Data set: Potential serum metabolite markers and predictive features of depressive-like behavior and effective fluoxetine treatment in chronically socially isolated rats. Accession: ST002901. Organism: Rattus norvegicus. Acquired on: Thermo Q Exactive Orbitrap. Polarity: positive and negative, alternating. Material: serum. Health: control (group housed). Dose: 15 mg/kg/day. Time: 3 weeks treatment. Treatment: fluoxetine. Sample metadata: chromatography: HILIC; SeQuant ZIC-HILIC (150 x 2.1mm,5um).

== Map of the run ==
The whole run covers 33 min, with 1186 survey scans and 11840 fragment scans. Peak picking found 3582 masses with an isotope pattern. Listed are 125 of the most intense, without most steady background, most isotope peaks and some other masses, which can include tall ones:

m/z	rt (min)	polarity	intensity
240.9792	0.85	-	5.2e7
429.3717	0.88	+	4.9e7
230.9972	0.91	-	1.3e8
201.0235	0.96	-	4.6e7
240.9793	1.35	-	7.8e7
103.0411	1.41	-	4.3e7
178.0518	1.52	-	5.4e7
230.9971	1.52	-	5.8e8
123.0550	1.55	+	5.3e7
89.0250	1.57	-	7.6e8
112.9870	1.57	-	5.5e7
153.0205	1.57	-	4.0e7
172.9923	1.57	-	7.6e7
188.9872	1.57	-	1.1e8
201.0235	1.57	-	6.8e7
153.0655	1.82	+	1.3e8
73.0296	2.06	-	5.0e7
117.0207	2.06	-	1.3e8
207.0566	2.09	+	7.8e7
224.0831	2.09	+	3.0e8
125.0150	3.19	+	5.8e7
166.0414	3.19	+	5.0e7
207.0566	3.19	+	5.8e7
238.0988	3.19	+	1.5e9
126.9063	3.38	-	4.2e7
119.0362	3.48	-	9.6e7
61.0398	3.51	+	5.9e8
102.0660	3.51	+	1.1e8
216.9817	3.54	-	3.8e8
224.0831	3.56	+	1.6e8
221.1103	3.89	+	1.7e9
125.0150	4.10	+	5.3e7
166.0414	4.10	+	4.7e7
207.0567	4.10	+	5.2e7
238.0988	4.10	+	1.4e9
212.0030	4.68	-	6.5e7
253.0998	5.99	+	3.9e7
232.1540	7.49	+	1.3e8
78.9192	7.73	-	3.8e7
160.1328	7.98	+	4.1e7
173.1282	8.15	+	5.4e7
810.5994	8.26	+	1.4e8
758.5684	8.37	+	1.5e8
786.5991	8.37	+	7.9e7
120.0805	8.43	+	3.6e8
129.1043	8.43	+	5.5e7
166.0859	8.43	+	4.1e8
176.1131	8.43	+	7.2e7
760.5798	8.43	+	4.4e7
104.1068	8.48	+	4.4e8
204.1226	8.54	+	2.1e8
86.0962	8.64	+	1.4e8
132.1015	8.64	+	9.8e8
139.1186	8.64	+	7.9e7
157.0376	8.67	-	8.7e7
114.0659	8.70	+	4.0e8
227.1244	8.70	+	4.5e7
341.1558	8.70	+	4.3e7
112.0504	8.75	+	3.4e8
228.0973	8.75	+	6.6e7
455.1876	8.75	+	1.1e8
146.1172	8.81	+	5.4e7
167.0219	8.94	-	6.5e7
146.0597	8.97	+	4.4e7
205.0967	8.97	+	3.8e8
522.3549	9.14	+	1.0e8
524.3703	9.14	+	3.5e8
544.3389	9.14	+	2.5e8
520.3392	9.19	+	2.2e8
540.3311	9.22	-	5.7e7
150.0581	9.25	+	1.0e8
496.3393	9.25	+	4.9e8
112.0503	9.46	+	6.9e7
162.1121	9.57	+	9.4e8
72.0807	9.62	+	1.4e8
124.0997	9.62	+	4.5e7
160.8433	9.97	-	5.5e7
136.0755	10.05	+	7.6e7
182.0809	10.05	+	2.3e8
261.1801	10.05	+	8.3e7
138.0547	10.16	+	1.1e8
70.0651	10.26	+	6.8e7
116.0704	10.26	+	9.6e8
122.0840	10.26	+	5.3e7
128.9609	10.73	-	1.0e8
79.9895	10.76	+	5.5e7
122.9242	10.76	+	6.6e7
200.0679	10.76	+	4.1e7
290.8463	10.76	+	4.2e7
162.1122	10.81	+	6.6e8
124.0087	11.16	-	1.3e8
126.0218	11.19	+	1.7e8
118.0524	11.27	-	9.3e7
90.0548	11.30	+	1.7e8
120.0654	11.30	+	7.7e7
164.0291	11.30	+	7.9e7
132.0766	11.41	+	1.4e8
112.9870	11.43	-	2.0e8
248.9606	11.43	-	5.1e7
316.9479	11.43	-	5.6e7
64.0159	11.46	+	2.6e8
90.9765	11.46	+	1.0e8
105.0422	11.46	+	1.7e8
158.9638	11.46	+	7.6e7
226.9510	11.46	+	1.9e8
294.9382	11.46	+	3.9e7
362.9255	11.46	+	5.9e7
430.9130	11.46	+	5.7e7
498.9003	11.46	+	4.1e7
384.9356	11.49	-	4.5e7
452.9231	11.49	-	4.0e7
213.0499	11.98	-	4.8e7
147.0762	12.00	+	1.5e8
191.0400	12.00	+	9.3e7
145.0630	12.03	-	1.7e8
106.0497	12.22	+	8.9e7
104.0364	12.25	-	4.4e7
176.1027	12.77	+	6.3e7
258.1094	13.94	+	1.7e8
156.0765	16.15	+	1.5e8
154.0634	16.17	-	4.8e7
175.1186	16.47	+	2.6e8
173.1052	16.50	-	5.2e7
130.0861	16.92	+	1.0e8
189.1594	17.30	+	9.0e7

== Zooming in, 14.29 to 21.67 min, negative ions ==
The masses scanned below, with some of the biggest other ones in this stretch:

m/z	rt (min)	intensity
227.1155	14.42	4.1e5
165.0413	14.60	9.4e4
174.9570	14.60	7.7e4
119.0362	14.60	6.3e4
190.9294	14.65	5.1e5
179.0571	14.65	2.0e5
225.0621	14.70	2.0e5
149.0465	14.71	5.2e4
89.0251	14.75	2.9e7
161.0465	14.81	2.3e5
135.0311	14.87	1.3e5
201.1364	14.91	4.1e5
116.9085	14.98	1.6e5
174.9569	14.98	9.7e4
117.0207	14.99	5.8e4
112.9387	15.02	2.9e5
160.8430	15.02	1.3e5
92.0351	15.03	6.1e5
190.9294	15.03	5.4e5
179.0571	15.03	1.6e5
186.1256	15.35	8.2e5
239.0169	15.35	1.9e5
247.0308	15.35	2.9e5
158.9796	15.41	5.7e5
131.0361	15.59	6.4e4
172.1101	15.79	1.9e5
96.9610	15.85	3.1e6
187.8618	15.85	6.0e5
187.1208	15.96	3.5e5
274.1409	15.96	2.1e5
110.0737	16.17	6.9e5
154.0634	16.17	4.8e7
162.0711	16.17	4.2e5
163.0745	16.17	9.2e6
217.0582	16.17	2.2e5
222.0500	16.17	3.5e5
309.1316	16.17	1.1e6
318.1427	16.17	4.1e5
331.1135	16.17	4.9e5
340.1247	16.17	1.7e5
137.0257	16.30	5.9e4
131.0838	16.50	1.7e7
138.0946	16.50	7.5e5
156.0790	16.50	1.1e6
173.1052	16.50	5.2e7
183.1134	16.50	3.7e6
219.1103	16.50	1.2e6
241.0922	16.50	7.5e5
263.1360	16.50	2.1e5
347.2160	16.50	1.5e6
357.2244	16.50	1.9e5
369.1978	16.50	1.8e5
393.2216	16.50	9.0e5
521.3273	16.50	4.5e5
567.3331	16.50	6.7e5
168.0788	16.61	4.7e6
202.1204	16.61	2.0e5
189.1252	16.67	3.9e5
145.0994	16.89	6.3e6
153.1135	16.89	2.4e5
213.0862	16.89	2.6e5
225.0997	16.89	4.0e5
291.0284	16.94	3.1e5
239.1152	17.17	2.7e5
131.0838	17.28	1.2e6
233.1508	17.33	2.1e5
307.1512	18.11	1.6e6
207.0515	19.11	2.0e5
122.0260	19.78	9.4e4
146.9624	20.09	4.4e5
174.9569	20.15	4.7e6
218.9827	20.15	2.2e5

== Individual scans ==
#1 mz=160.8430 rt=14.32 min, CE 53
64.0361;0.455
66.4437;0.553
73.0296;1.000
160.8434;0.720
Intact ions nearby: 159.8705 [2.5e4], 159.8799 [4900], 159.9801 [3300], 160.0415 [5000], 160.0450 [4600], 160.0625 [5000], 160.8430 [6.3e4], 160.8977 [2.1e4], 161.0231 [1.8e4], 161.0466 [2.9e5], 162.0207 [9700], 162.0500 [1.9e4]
Likely inorganic or metal-containing ion. A better scan would help confirm this. Estimated probability 0.78. The spectrum may be mixed.

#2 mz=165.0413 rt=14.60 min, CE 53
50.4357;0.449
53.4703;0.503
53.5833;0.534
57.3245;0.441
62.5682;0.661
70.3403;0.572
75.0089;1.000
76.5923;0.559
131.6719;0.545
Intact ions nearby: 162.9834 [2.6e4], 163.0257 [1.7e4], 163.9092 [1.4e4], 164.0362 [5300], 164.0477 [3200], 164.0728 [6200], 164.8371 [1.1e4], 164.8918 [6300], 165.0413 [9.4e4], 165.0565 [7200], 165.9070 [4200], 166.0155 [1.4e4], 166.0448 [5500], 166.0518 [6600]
Tentative composition C6H5N4O2-. This ion alone may not settle the call. Much of the strong signal is not assigned to this ion.

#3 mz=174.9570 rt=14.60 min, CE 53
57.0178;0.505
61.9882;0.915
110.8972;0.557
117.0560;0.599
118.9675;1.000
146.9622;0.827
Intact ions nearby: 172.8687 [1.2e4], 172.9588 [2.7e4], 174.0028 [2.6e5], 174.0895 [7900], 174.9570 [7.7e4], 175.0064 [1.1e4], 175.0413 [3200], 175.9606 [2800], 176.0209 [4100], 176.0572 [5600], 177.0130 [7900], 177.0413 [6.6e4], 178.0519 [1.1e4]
Likely inorganic or metal-containing ion. Estimated probability 0.65.

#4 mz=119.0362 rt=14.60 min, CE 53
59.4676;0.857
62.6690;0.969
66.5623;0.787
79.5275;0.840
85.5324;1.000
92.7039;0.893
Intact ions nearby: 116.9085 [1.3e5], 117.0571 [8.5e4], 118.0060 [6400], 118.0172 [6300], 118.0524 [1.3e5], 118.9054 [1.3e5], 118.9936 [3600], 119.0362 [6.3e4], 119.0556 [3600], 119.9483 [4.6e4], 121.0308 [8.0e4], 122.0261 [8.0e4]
Tentative composition C5H3N4-. A better scan would help confirm this. Much of the strong signal is not assigned to this ion. The spectrum may be mixed.

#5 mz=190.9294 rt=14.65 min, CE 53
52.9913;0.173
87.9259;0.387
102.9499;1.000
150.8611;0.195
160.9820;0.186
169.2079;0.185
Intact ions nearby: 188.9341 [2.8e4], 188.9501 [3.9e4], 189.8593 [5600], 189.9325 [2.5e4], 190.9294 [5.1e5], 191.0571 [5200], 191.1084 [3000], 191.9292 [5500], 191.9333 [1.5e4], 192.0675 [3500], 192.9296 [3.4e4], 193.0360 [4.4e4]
Likely inorganic or metal-containing ion. Estimated probability 0.65.

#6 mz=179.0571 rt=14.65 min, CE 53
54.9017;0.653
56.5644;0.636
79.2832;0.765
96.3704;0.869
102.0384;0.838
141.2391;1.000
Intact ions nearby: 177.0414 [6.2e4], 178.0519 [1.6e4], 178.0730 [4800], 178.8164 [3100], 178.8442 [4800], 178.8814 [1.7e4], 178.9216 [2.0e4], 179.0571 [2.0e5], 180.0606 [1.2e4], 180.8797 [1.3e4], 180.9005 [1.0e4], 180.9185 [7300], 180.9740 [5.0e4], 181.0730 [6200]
Tentative composition C7H7N4O2-. A better scan would help confirm this. Much of the strong signal is not assigned to this ion.

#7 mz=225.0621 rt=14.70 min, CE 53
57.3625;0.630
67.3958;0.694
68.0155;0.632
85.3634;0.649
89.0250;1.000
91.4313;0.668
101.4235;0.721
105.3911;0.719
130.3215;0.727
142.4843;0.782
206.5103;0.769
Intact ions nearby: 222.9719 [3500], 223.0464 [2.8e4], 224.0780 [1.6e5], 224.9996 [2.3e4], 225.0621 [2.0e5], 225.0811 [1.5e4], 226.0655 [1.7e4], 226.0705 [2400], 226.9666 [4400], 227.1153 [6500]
Tentative composition C8H9N4O4-. This ion alone may not settle the call. Much of the strong signal is not assigned to this ion.

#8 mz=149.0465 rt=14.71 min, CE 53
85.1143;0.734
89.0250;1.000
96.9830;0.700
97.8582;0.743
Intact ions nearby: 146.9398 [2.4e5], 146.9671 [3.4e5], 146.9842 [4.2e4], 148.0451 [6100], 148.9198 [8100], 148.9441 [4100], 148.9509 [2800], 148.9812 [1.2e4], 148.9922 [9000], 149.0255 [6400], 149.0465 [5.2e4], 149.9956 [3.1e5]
Tentative composition C6H5N4O-. Much of the strong signal is not assigned to this ion.

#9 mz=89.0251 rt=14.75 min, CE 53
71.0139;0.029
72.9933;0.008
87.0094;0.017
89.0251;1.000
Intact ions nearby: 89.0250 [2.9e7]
Ion C3H5O3-, likely [M-H]- of C3H6O3; structure open. Estimated probability 0.84.
Structure candidates for C3H6O3 [M-H]-, most likely first:
- Lactic acid, CC(O)C(=O)O: 0.17
- 1,1-dihydroxypropan-2-one, CC(=O)C(O)O: 0.08
- Dihydroxyacetone, O=C(CO)CO: 0.06
- prop-2-ene-1,1,2-triol, C=C(O)C(O)O: 0.05
- 3,3-dihydroxypropanal, O=CCC(O)O: 0.04
- none of these: 0.60
Annotated peaks:
- 89.0251 precursor
- 72.9933 C2HO3- loss of CH4
- 71.0139 C3H3O2- loss of H2O

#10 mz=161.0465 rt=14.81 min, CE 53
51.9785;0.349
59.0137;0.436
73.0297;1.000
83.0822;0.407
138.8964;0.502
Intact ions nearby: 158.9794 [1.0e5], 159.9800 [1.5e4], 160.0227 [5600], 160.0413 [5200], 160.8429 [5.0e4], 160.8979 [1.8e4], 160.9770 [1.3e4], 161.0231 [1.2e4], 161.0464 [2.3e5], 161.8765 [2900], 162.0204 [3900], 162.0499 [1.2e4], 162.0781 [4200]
Tentative composition C7H5N4O-. This ion alone may not settle the call. Much of the strong signal is not assigned to this ion.

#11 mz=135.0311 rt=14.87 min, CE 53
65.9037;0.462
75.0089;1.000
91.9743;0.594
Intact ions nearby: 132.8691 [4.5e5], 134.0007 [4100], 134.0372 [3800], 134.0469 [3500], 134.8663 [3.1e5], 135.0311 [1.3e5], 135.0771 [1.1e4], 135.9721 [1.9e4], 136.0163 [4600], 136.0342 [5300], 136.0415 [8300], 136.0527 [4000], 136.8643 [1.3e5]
Tentative composition C5H3N4O-. The spectrum may be mixed.

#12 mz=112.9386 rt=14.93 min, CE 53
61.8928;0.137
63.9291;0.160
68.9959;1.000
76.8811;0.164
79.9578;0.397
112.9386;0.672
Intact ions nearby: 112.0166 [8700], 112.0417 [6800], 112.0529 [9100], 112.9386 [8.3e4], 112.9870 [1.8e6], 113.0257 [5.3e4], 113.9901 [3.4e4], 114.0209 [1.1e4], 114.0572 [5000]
Likely inorganic or metal-containing ion. Estimated probability 0.65. The spectrum may be mixed.

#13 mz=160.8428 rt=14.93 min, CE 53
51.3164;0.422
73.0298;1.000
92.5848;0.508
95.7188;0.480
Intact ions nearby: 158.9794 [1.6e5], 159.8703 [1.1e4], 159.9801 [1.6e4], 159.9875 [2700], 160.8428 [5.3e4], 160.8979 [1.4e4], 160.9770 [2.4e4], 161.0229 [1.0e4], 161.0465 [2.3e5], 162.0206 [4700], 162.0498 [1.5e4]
Likely inorganic or metal-containing ion. A better scan would help confirm this. Estimated probability 0.78. The spectrum may be mixed.

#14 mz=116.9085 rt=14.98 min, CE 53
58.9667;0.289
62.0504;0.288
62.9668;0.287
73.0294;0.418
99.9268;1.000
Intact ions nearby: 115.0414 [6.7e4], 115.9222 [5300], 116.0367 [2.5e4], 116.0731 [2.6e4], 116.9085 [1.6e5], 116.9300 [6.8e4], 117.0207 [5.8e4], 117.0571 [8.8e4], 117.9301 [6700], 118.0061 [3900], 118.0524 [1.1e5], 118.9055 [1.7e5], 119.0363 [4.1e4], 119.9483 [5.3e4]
Likely inorganic or metal-containing ion. Estimated probability 0.65. The spectrum may be mixed.

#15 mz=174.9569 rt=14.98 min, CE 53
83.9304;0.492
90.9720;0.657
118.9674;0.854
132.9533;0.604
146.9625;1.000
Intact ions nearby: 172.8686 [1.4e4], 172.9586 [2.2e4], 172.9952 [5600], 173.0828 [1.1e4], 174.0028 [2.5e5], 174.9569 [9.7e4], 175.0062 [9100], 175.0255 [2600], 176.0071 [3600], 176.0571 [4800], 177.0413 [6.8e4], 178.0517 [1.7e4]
Likely inorganic or metal-containing ion. Estimated probability 0.65.

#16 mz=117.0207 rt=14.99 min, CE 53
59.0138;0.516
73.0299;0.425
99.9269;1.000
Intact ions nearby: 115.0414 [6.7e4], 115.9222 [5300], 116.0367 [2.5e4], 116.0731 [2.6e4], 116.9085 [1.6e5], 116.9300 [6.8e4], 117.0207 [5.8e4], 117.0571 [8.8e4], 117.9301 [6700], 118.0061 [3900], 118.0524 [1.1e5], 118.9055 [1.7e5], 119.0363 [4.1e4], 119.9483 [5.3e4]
Tentative composition C5HN4-. This ion alone may not settle the call. The spectrum may be mixed.

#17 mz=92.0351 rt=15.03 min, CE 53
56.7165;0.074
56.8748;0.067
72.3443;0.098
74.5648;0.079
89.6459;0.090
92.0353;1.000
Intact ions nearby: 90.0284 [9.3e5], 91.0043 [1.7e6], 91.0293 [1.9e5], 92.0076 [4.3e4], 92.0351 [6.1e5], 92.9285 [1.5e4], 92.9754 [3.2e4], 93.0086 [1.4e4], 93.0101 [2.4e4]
Tentative composition C2H6NO3-. A better scan would help confirm this.

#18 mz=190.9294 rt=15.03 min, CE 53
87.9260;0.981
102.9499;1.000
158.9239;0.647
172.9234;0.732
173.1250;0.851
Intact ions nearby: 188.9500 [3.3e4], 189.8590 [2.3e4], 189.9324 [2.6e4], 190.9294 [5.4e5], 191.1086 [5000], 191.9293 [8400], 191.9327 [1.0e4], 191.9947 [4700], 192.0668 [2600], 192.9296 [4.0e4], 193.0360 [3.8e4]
Likely inorganic or metal-containing ion. Estimated probability 0.65.

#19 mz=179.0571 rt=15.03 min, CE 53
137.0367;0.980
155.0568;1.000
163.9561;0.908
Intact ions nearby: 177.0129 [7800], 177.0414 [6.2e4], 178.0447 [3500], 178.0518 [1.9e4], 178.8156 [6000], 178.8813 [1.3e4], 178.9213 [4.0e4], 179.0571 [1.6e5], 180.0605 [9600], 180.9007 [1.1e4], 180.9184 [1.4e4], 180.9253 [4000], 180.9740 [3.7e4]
Tentative composition C7H7N4O2-.

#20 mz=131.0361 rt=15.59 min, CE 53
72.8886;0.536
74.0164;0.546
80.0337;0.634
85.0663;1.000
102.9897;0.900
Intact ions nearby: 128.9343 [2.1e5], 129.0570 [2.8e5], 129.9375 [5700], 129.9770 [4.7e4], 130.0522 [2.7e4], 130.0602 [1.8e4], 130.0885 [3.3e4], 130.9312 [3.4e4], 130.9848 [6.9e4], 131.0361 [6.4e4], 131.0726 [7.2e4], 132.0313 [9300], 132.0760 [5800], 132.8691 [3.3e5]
Tentative composition C6H3N4-. Much of the strong signal is not assigned to this ion. The spectrum may be mixed.

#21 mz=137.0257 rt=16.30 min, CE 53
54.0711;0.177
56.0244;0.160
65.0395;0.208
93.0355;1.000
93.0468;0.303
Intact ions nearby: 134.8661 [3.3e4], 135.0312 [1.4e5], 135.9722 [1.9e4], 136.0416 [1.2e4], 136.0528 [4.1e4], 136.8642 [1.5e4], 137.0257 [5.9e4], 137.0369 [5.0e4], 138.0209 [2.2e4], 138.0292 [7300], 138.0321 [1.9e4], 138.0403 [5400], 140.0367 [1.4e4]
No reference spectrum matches. No confident formula. Mass differences fit CO2 to 93.0355. The spectrum may be mixed.

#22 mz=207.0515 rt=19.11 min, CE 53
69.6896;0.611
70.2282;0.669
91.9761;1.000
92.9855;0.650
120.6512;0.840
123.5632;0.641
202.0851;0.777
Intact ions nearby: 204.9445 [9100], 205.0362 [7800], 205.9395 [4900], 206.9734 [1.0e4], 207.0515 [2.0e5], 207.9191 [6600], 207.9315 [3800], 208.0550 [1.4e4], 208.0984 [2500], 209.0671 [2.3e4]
Tentative composition C8H15O2S2-. Much of the strong signal is not assigned to this ion.

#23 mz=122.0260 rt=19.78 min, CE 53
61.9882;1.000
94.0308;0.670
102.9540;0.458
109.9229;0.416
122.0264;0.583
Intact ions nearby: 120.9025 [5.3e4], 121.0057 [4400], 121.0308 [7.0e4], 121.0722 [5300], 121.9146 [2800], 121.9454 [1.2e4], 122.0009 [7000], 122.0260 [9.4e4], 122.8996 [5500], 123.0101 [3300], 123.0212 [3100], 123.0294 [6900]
Likely inorganic or metal-containing ion. Estimated probability 0.65.

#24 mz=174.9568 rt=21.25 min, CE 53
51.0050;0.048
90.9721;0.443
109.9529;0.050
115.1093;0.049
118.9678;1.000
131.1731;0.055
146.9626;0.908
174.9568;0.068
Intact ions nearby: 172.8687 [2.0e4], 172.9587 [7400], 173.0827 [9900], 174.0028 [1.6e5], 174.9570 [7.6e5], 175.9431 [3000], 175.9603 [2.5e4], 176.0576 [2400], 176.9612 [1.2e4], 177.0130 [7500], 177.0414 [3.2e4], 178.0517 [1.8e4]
Probably not a sample metabolite as such: calcium adduct ion, CaC3H3O6-. Estimated probability 0.89.

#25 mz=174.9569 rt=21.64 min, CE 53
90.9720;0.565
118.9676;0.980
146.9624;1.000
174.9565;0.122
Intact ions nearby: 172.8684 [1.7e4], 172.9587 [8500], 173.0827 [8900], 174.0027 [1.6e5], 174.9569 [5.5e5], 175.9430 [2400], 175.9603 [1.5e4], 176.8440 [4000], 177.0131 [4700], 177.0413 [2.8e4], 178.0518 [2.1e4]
Probably not a sample metabolite as such: calcium adduct ion, CaC3H3O6-. Estimated probability 0.89.

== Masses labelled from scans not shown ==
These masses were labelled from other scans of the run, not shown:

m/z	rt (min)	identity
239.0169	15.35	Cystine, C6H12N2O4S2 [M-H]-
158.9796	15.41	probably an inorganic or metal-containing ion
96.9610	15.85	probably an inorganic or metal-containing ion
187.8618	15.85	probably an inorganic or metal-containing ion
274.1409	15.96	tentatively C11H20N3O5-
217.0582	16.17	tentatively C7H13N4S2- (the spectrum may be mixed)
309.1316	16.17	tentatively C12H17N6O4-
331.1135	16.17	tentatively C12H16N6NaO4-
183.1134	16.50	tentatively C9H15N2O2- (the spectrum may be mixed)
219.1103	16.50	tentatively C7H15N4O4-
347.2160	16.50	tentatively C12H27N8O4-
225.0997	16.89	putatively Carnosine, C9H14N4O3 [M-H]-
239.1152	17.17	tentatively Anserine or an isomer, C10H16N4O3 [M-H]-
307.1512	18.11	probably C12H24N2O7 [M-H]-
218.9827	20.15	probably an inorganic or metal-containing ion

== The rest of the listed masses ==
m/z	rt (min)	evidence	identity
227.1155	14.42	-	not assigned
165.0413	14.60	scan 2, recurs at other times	tentatively C6H5N4O2- (the spectrum may be mixed) (perhaps background, or a peak's tail)
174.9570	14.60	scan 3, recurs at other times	probably an inorganic or metal-containing ion (perhaps background, or a peak's tail)
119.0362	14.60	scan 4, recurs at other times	tentatively C5H3N4- (the spectrum may be mixed) (perhaps background, or a peak's tail)
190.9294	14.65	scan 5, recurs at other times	probably an inorganic or metal-containing ion (perhaps background, or a peak's tail)
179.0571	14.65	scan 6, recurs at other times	tentatively C7H7N4O2- (the spectrum may be mixed) (perhaps background, or a peak's tail)
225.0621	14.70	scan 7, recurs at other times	tentatively C8H9N4O4- (the spectrum may be mixed) (perhaps background, or a peak's tail)
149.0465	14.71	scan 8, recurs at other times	tentatively C6H5N4O- (the spectrum may be mixed) (perhaps background, or a peak's tail)
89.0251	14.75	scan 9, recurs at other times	probably C3H6O3 [M-H]- (perhaps background, or a peak's tail)
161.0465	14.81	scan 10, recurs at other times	tentatively C7H5N4O- (the spectrum may be mixed) (perhaps background, or a peak's tail)
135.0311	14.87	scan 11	tentatively C5H3N4O- (the spectrum may be mixed)
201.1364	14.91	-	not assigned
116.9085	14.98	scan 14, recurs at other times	probably an inorganic or metal-containing ion (perhaps background, or a peak's tail)
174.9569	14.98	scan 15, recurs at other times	probably an inorganic or metal-containing ion (perhaps background, or a peak's tail)
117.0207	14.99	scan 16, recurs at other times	tentatively C5HN4- (the spectrum may be mixed) (perhaps background, or a peak's tail)
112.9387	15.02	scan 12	probably an inorganic or metal-containing ion
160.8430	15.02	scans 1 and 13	probably an inorganic or metal-containing ion
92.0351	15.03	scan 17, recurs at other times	tentatively C2H6NO3- (perhaps background, or a peak's tail)
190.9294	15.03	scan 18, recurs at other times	probably an inorganic or metal-containing ion (perhaps background, or a peak's tail)
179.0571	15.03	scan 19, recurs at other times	tentatively C7H7N4O2- (perhaps background, or a peak's tail)
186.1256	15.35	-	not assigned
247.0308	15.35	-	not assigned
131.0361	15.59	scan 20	tentatively C6H3N4- (the spectrum may be mixed)
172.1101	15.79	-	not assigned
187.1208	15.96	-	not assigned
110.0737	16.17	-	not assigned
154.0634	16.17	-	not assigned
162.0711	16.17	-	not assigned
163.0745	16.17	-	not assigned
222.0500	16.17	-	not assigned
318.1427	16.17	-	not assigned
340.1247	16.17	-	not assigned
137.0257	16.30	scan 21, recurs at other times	not assigned (perhaps background, or a peak's tail)
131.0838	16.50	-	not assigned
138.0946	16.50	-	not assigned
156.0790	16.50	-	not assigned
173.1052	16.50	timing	probably [M-H]- of the molecule that gives 219.1103 (tentatively C6H14N4O2)
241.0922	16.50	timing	probably [M-H+HCOONa]- of the molecule that gives 219.1103 (tentatively C6H14N4O2)
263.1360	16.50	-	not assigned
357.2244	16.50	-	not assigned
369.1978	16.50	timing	probably [M+Na-2H]- of the molecule that gives 347.2160 (tentatively C12H28N8O4)
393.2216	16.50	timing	probably [M+HCOO]- of the molecule that gives 347.2160 (tentatively C12H28N8O4)
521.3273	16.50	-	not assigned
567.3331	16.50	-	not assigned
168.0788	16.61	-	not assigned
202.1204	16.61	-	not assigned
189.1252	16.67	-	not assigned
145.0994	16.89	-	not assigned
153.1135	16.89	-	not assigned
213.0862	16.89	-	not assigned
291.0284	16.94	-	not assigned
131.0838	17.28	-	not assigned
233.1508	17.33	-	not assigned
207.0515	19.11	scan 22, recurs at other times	tentatively C8H15O2S2- (the spectrum may be mixed) (perhaps background, or a peak's tail)
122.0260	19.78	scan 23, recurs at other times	probably an inorganic or metal-containing ion (perhaps background, or a peak's tail)
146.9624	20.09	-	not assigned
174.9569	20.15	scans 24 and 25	probably a calcium adduct ion

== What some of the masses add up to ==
- At 16.50 min, 3 masses probably come from one molecule, C12H28N8O4: 347.2160 [M-H]-, 393.2216 [M+HCOO]- and 369.1978 [M+Na-2H]-.
- At 16.50 min, 3 masses probably come from one molecule, C6H14N4O2: 219.1103 [M+HCOO]-, 173.1052 [M-H]- and 241.0922 [M-H+HCOONa]-.